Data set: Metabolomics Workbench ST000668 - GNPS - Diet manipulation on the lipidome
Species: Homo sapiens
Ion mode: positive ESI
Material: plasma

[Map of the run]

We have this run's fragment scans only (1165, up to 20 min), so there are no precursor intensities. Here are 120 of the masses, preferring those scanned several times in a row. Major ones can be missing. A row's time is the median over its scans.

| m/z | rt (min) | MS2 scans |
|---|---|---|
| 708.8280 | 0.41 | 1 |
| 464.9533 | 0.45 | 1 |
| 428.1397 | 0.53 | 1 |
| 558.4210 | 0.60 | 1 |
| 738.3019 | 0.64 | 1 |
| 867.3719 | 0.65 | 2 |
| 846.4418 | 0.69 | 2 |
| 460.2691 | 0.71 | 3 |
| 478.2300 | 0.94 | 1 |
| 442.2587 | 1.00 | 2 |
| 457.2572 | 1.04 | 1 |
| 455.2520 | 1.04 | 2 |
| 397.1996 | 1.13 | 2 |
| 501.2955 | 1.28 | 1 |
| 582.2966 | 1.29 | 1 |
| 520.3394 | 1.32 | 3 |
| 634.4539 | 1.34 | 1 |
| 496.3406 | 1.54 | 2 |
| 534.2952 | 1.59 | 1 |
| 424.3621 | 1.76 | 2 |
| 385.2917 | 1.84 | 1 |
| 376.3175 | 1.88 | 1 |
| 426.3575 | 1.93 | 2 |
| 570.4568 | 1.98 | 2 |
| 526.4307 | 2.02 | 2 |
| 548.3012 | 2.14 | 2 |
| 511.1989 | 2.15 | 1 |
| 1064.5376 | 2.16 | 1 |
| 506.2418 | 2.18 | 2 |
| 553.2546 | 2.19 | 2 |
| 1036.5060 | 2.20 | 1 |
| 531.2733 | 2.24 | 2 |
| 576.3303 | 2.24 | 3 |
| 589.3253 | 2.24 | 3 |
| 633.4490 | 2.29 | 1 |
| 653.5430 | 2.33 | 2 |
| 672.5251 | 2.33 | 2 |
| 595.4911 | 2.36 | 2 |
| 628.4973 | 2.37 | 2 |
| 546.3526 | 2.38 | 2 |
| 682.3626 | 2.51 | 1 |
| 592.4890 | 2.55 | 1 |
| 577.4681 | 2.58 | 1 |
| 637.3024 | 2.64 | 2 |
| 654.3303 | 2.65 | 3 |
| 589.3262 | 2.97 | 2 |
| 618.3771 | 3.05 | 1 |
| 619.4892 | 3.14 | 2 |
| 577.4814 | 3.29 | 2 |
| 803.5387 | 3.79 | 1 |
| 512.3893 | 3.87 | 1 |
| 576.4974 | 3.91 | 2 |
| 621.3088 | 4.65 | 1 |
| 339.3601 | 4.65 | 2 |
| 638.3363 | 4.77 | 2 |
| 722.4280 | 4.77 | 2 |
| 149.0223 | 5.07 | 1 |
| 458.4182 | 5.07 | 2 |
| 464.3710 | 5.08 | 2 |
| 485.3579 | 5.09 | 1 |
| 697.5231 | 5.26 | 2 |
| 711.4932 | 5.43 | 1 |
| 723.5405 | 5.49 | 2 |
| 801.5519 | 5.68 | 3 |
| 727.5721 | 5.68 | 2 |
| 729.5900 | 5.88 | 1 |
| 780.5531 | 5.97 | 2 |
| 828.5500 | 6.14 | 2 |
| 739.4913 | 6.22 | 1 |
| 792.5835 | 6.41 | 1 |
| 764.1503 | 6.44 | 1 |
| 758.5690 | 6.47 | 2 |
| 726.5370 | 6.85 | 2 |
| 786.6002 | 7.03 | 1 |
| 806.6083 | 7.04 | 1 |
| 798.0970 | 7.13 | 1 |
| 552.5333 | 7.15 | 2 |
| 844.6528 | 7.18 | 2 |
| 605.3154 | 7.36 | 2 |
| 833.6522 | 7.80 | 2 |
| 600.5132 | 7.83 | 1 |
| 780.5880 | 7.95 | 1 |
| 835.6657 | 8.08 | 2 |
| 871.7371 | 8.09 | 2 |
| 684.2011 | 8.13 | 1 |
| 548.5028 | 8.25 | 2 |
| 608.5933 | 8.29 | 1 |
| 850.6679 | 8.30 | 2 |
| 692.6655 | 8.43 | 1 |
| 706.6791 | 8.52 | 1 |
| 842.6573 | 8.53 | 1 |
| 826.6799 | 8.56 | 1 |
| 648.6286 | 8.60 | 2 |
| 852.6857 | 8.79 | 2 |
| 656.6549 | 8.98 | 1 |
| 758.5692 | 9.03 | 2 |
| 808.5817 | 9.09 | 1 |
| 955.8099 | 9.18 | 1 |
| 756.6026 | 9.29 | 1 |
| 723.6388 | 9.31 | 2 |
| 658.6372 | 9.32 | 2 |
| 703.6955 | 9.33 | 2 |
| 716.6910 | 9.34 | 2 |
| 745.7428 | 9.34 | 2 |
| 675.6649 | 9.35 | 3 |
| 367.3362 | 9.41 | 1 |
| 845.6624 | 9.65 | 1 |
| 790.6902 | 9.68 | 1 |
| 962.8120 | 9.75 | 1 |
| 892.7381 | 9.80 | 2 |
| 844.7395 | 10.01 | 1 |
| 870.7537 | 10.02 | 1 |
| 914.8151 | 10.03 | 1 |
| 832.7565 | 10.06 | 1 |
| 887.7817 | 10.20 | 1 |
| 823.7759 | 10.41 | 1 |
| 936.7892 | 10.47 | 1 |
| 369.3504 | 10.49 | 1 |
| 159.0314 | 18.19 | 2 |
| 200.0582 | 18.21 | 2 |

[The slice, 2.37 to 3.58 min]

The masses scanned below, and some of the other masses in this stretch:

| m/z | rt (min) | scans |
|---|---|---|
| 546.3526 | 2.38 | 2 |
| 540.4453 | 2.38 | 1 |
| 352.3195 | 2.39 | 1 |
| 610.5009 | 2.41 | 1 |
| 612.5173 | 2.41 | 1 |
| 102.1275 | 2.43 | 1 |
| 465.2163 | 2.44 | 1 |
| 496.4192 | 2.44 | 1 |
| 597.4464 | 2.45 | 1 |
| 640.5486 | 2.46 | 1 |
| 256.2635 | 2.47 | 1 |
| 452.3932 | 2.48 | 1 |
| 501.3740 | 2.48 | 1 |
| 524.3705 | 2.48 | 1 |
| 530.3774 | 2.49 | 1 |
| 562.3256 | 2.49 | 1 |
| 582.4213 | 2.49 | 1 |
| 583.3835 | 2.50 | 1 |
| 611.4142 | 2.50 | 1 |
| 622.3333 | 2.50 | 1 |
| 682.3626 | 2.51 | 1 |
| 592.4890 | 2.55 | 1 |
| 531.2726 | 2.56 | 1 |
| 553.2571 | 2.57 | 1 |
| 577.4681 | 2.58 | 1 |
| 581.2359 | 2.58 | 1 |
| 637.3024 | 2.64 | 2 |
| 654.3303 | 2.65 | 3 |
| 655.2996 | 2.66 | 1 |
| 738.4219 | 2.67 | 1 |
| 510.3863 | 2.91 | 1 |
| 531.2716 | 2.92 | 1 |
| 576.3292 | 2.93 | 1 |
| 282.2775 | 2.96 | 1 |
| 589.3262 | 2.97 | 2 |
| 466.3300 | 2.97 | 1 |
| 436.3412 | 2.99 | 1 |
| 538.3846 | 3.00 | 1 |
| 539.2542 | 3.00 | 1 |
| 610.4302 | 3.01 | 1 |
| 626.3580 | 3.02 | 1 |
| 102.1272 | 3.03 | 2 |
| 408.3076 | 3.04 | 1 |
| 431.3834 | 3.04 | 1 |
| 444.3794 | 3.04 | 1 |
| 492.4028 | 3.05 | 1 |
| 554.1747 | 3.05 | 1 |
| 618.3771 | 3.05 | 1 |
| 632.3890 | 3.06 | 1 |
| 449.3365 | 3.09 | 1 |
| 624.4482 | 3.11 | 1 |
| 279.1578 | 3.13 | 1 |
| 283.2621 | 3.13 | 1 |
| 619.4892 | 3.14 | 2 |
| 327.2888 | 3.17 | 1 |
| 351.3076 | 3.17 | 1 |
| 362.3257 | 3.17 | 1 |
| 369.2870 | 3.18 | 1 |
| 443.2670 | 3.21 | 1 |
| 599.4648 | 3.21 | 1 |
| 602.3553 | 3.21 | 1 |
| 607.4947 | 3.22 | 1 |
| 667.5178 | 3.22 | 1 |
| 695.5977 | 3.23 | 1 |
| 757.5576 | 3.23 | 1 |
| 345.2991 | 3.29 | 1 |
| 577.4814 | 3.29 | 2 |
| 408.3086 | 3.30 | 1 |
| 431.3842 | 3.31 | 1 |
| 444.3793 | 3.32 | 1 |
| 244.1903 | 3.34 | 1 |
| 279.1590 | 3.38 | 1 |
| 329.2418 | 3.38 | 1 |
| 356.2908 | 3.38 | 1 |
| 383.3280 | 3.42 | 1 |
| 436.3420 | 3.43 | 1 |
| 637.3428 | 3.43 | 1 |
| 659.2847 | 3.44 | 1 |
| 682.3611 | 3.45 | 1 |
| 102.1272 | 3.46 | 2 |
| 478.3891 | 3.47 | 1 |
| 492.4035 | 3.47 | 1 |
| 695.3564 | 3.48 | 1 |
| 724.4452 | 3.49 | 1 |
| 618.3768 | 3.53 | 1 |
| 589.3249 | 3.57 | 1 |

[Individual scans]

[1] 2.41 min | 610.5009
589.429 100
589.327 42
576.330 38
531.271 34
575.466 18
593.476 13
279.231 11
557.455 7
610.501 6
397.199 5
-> Tentative composition C36H68NO6+. A better scan would help confirm this. Much of the strong signal is not assigned to this ion.

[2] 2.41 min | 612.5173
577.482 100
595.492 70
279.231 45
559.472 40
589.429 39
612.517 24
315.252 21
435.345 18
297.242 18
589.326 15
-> Likely formula C36H66O6 ([M+NH4]+, ion C36H70NO6+). Confidence 0.83.
Assigned peaks: 612.517 = C36H70NO6+ (precursor); 595.492 = C36H67O6+ (NH3 lost); 577.482 = C36H65O5+ (H2O + NH3 lost); 559.472 = C36H63O4+ (2 H2O + NH3 lost); 315.252 = C18H35O4+; 297.242 = C18H33O3+; 279.231 = C18H31O2+

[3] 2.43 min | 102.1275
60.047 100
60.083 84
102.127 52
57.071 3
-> Tentative composition C6H16N+. Much of the strong signal is not assigned to this ion.

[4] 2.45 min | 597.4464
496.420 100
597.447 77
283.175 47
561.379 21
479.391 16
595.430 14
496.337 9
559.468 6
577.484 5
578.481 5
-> Formula candidates: C33H61N2O7+ 0.10.

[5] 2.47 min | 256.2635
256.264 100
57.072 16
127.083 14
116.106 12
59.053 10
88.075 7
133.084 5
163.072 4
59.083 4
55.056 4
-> Likely formula C16H33NO ([M+H]+, ion C16H34NO+).

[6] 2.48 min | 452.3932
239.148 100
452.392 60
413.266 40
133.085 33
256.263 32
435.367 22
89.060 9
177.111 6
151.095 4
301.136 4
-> Tentatively CCCCCCCCCCCCCCOCCOCCOCCOCCOCCO or a related isomer (C24H50O6, [M+NH4]+). Confidence 0.50.
Ranked candidates for C24H50O6 [M+NH4]+: CCCCCCCCCCCCCCOCCOCCOCCOCCOCCO 0.43; CCCCCCCCCCCCC(C)OCCOCCOCCOCCOCCO (in silico) 0.05; something else 0.52
Assigned peaks: 452.392 = C24H54NO6+ (precursor); 435.367 = C24H51O6+ (NH3 lost); 239.148 = C10H23O6+; 151.095 = C6H15O4+

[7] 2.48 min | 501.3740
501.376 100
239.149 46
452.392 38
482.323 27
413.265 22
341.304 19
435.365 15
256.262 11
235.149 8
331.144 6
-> Tentative composition C26H54NaO7+. A better scan would help confirm this.

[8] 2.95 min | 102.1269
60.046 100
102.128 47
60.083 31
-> Tentative composition C6H16N+. Much of the strong signal is not assigned to this ion.

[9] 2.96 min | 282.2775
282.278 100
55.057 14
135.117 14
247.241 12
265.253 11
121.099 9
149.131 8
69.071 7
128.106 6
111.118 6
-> Tentative composition C18H36NO+.

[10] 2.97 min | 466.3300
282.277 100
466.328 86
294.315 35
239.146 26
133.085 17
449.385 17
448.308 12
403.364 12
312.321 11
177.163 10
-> Likely formula C23H48NO6P ([M+H]+, ion C23H49NO6P+). A better scan would help confirm this. Confidence 0.82.
Assigned peaks: 466.328 = C23H49NO6P+ (precursor); 294.315 = C20H40N+ (C3H9O6P lost); 282.277 = C18H36NO+ (C5H13O5P lost); 177.163 = C13H21+

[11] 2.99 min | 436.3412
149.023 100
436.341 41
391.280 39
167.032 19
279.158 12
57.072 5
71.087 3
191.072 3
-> Tentative composition C26H46NO4+. A better scan would help confirm this. Confidence 0.77.
Assigned peaks: 436.341 = C26H46NO4+ (precursor); 279.158 = C16H23O4+ (C10H23N lost); 149.023 = C8H5O3+

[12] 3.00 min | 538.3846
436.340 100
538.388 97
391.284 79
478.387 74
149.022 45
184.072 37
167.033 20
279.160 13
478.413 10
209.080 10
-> Likely formula C27H56NO7P ([M+H]+, ion C27H57NO7P+). Confidence 0.89. Likely class: Glycerophospholipids. A better scan would help confirm this.
Assigned peaks: 538.388 = C27H57NO7P+ (precursor); 436.340 = C26H46NO4+; 391.284 = C24H39O4+; 279.160 = C16H23O4+; 209.080 = C11H13O4+; 184.072 = C5H15NO4P+; 167.033 = C8H7O4+; 149.022 = C8H5O3+

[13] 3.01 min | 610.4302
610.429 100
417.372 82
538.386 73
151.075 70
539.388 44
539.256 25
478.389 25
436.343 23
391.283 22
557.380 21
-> Tentative composition C34H60NO8+. Confidence 0.60.
Assigned peaks: 610.429 = C34H60NO8+ (precursor); 557.380 = C34H53O6+ (2 H2O + NH3 lost); 478.389 = C29H52NO4+ (C5H8O4 lost); 436.343 = C26H46NO4+ (C8H14O4 lost); 417.372 = C28H49O2+ (C6H11NO6 lost); 391.283 = C24H39O4+; 151.075 = C9H11O2+

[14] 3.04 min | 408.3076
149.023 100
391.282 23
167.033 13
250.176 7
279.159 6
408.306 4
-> Likely formula C24H38O4 ([M+NH4]+, ion C24H42NO4+). Confidence 0.87. Likely class: Benzene and substituted derivatives.
Assigned peaks: 408.306 = C24H42NO4+ (precursor); 391.282 = C24H39O4+ (NH3 lost); 279.159 = C16H23O4+ (C8H19N lost); 167.033 = C8H7O4+; 149.023 = C8H5O3+

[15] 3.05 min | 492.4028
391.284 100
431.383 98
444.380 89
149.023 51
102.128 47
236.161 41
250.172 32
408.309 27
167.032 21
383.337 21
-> Tentative composition C30H54NO4+. This spectrum alone may not be enough to confirm it.

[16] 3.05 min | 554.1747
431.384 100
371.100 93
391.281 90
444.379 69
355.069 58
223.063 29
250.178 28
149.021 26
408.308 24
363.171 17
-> Likely siloxane background ion. Confidence 0.71.

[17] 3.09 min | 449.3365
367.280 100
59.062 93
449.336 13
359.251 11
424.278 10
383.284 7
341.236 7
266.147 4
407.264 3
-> Ion formula C26H45N2O4+; adduct and structure open. This ion alone may not settle the call. Much of the strong signal is not assigned to this ion.

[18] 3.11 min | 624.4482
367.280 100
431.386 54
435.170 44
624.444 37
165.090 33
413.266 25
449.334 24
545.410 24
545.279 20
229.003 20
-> Ion formula C35H62NO8+; adduct and structure open. A better scan would help confirm this. Much of the strong signal is not assigned to this ion.

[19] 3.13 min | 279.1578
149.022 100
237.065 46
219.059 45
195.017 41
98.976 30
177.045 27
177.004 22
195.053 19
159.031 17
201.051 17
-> Likely formula C16H22O4 ([M+H]+, ion C16H23O4+). Much of the strong signal is not assigned to this ion.

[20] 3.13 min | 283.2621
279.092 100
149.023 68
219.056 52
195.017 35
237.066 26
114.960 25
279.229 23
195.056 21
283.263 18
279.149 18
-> Tentative composition C18H35O2+. A better scan would help confirm this. Much of the strong signal is not assigned to this ion.

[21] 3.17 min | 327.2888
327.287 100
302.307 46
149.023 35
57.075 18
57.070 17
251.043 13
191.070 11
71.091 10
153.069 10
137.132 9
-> Tentative composition C20H39O3+. A better scan would help confirm this.

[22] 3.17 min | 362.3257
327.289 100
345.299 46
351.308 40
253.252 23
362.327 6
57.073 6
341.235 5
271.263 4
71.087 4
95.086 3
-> Likely the lipid MG 17:0 (C20H40O4, [M+NH4]+). Confidence 0.81.
Assigned peaks: 362.327 = C20H44NO4+ (precursor); 345.299 = C20H41O4+ (NH3 lost); 327.289 = C20H39O3+ (H2O + NH3 lost); 271.263 = C17H35O2+ (C3H9NO2 lost); 253.252 = C17H33O+

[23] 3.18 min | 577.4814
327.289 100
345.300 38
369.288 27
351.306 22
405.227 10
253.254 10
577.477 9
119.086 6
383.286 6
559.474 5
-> Tentative composition C36H65O5+. This ion alone may not settle the call. Confidence 0.76.
Assigned peaks: 577.477 = C36H65O5+ (precursor); 559.474 = C36H63O4+ (H2O lost); 345.300 = C20H41O4+; 327.289 = C20H39O3+; 253.254 = C17H33O+; 119.086 = C9H11+

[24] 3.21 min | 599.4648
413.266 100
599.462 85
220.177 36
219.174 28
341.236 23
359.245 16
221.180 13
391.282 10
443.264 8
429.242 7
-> Tentative composition C36H64NaO5+. This ion alone may not settle the call. Confidence 0.76.
Assigned peaks: 599.462 = C36H64NaO5+ (precursor); 413.266 = C24H38NaO4+ (C12H26O lost); 219.174 = C15H23O+

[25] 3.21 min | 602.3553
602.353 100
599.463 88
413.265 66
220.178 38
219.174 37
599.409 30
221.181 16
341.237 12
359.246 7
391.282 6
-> Ion formula C34H49N3NaO5+; adduct and structure open. A better scan would help confirm this.

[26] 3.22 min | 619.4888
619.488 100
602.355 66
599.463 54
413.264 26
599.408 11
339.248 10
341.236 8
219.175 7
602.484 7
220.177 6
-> Tentative composition C36H68NaO6+. This ion alone may not settle the call.

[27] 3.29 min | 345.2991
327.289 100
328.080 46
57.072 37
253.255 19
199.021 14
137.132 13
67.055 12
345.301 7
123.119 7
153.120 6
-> Likely formula C20H40O4 ([M+H]+, ion C20H41O4+). Confidence 0.91. Likely class: Glycerolipids. A better scan would help confirm this.
Assigned peaks: 345.301 = C20H41O4+ (precursor); 327.289 = C20H39O3+ (H2O lost); 137.132 = C10H17+; 67.055 = C5H7+

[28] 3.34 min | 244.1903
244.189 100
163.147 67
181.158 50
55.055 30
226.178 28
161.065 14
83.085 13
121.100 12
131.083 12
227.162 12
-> Ion formula C13H26NO3+; adduct and structure open. A better scan would help confirm this.

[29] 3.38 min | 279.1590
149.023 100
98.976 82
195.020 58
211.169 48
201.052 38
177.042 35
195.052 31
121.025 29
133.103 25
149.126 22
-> Likely formula C16H22O4 ([M+H]+, ion C16H23O4+). Much of the strong signal is not assigned to this ion.

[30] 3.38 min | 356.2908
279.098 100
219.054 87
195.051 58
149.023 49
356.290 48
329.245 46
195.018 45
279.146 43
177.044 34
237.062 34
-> Tentative composition C22H39NNaO+. This ion alone may not settle the call. Much of the strong signal is not assigned to this ion.

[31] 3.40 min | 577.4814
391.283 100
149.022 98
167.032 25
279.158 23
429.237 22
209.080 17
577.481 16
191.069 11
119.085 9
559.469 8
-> Tentative composition C36H65O5+. Confidence 0.65.
Assigned peaks: 577.481 = C36H65O5+ (precursor); 559.469 = C36H63O4+ (H2O lost); 391.283 = C24H39O4+ (C12H26O lost); 279.158 = C16H23O4+; 209.080 = C11H13O4+; 191.069 = C11H11O3+; 149.022 = C8H5O3+; 119.085 = C9H11+

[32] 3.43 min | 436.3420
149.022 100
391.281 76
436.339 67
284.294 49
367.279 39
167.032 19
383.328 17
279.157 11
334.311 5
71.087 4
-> Tentative composition C26H46NO4+. A better scan would help confirm this. Confidence 0.81.
Assigned peaks: 436.339 = C26H46NO4+ (precursor); 391.281 = C24H39O4+ (C2H7N lost); 334.311 = C22H40NO+ (C4H6O3 lost); 284.294 = C18H38NO+ (C8H8O3 lost); 279.157 = C16H23O4+ (C10H23N lost); 149.022 = C8H5O3+

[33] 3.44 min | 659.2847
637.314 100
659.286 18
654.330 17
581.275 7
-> Tentative composition C33H50NaO8P2+. Much of the strong signal is not assigned to this ion.

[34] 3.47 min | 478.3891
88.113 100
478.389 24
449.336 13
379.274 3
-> Tentative composition C29H52NO4+. A better scan would help confirm this. Confidence 0.79.
Assigned peaks: 478.389 = C29H52NO4+ (precursor); 88.113 = C5H14N+

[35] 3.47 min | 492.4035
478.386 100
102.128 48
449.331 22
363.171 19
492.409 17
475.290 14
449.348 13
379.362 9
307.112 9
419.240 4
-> Tentative composition C30H54NO4+. Confidence 0.72.
Assigned peaks: 492.409 = C30H54NO4+ (precursor); 478.386 = C29H52NO4+ (CH2 lost); 449.348 = C27H47NO4+•; 102.128 = C6H16N+

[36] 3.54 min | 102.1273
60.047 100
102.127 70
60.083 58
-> Tentative composition C6H16N+. Much of the strong signal is not assigned to this ion.

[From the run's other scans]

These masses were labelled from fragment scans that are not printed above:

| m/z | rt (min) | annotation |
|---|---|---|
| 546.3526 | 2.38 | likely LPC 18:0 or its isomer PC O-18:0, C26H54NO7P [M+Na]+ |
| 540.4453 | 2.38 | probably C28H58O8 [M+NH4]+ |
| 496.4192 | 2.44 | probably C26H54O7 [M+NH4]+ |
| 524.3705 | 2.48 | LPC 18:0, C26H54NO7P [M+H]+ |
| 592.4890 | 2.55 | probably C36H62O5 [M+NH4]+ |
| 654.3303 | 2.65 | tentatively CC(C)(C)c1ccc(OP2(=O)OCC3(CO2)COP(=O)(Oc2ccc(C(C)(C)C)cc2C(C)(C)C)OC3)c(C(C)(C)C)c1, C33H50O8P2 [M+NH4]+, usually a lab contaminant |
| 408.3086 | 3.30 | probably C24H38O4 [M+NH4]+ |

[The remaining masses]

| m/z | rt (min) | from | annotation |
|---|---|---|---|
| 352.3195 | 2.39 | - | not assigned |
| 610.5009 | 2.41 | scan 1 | tentatively C36H68NO6+ (the spectrum may be mixed) |
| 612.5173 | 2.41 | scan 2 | probably C36H66O6 [M+NH4]+ |
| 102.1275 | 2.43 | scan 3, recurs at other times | tentatively C6H16N+ (the spectrum may be mixed) (perhaps background, or a peak's tail) |
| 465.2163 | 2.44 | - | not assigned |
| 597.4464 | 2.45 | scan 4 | not assigned |
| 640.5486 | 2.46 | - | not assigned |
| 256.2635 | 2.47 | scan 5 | probably C16H33NO [M+H]+ |
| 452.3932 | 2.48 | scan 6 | tentatively CCCCCCCCCCCCCCOCCOCCOCCOCCOCCO or an isomer, C24H50O6 [M+NH4]+, usually a lab contaminant |
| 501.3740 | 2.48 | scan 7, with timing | probably [M+Na]+ of the molecule that gives 496.4192 (C26H54O7) |
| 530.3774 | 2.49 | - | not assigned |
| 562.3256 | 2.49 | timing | probably [M+K]+ of the molecule that gives 524.3705 (LPC 18:0) |
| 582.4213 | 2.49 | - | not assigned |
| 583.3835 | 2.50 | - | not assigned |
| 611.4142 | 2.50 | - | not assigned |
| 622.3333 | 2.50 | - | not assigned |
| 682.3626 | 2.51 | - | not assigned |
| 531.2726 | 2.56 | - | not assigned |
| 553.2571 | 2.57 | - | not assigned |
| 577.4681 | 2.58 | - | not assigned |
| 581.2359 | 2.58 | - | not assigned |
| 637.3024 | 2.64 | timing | probably [M+H]+ of the molecule that gives 654.3303 (C33H50O8P2), usually a lab contaminant |
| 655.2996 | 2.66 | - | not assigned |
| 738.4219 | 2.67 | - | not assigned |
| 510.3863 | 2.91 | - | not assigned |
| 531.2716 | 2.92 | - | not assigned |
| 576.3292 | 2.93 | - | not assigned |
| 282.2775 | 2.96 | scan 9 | tentatively C18H36NO+ |
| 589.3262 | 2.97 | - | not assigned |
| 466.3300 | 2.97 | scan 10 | probably C23H48NO6P [M+H]+ |
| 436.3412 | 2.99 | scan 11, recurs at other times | tentatively C26H46NO4+ (perhaps background, or a peak's tail) |
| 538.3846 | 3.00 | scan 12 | probably C27H56NO7P [M+H]+ |
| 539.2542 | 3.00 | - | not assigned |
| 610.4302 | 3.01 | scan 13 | tentatively C34H60NO8+ |
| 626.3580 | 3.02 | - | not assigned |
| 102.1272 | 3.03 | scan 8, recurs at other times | tentatively C6H16N+ (the spectrum may be mixed) (perhaps background, or a peak's tail) |
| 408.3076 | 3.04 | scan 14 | probably C24H38O4 [M+NH4]+ |
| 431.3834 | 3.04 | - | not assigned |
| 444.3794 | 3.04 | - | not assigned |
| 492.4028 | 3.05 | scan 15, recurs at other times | tentatively C30H54NO4+ (perhaps background, or a peak's tail) |
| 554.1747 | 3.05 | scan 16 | probably a siloxane background ion |
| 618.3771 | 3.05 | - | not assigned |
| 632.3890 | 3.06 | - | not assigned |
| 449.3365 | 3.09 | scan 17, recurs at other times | probably C26H45N2O4+ (the spectrum may be mixed) (perhaps background, or a peak's tail) |
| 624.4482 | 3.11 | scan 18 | probably C35H62NO8+ (the spectrum may be mixed) |
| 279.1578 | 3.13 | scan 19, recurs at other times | probably C16H22O4 [M+H]+ (the spectrum may be mixed) (perhaps background, or a peak's tail) |
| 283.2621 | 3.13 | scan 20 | tentatively C18H35O2+ (the spectrum may be mixed) |
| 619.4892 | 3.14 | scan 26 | tentatively C36H68NaO6+ |
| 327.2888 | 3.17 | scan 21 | tentatively C20H39O3+ |
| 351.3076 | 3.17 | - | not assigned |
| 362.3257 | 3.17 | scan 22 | likely MG 17:0, C20H40O4 [M+NH4]+ |
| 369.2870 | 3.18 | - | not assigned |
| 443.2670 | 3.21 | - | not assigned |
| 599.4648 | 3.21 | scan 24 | tentatively C36H64NaO5+ |
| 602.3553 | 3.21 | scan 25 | probably C34H49N3NaO5+ |
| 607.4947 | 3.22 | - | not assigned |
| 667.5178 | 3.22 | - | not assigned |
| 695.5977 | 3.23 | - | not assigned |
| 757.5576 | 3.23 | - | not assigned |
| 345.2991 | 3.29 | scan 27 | probably C20H40O4 [M+H]+ |
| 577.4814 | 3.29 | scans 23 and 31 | tentatively C36H65O5+ |
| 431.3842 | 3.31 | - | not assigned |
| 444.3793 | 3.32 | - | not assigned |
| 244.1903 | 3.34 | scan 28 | probably C13H26NO3+ |
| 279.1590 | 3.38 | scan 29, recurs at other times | probably C16H22O4 [M+H]+ (the spectrum may be mixed) (perhaps background, or a peak's tail) |
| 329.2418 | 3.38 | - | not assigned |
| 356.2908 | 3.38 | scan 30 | tentatively C22H39NNaO+ (the spectrum may be mixed) |
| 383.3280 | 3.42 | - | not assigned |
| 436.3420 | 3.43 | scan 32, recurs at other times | tentatively C26H46NO4+ (perhaps background, or a peak's tail) |
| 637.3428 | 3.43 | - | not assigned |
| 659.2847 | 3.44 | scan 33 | tentatively C33H50NaO8P2+ (the spectrum may be mixed) |
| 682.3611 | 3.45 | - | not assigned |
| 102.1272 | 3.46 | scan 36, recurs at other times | tentatively C6H16N+ (the spectrum may be mixed) (perhaps background, or a peak's tail) |
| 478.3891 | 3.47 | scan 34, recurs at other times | tentatively C29H52NO4+ (perhaps background, or a peak's tail) |
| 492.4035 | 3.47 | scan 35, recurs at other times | tentatively C30H54NO4+ (perhaps background, or a peak's tail) |
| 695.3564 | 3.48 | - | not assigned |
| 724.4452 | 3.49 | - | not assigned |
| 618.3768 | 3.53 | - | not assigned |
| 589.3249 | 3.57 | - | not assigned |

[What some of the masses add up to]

- At 2.44 min, 2 masses probably come from one molecule, C26H54O7: 496.4192 [M+NH4]+ and 501.3740 [M+Na]+.
- At 2.48 min, 2 masses probably come from one molecule, LPC 18:0 (C26H54NO7P): 524.3705 [M+H]+ and 562.3256 [M+K]+.
- At 2.65 min, 2 masses probably come from one molecule, tentatively CC(C)(C)c1ccc(OP2(=O)OCC3(CO2)COP(=O)(Oc2ccc(C(C)(C)C)cc2C(C)(C)C)OC3)c(C(C)(C)C)c1 (C33H50O8P2), usually a lab contaminant: 654.3303 [M+NH4]+ and 637.3024 [M+H]+.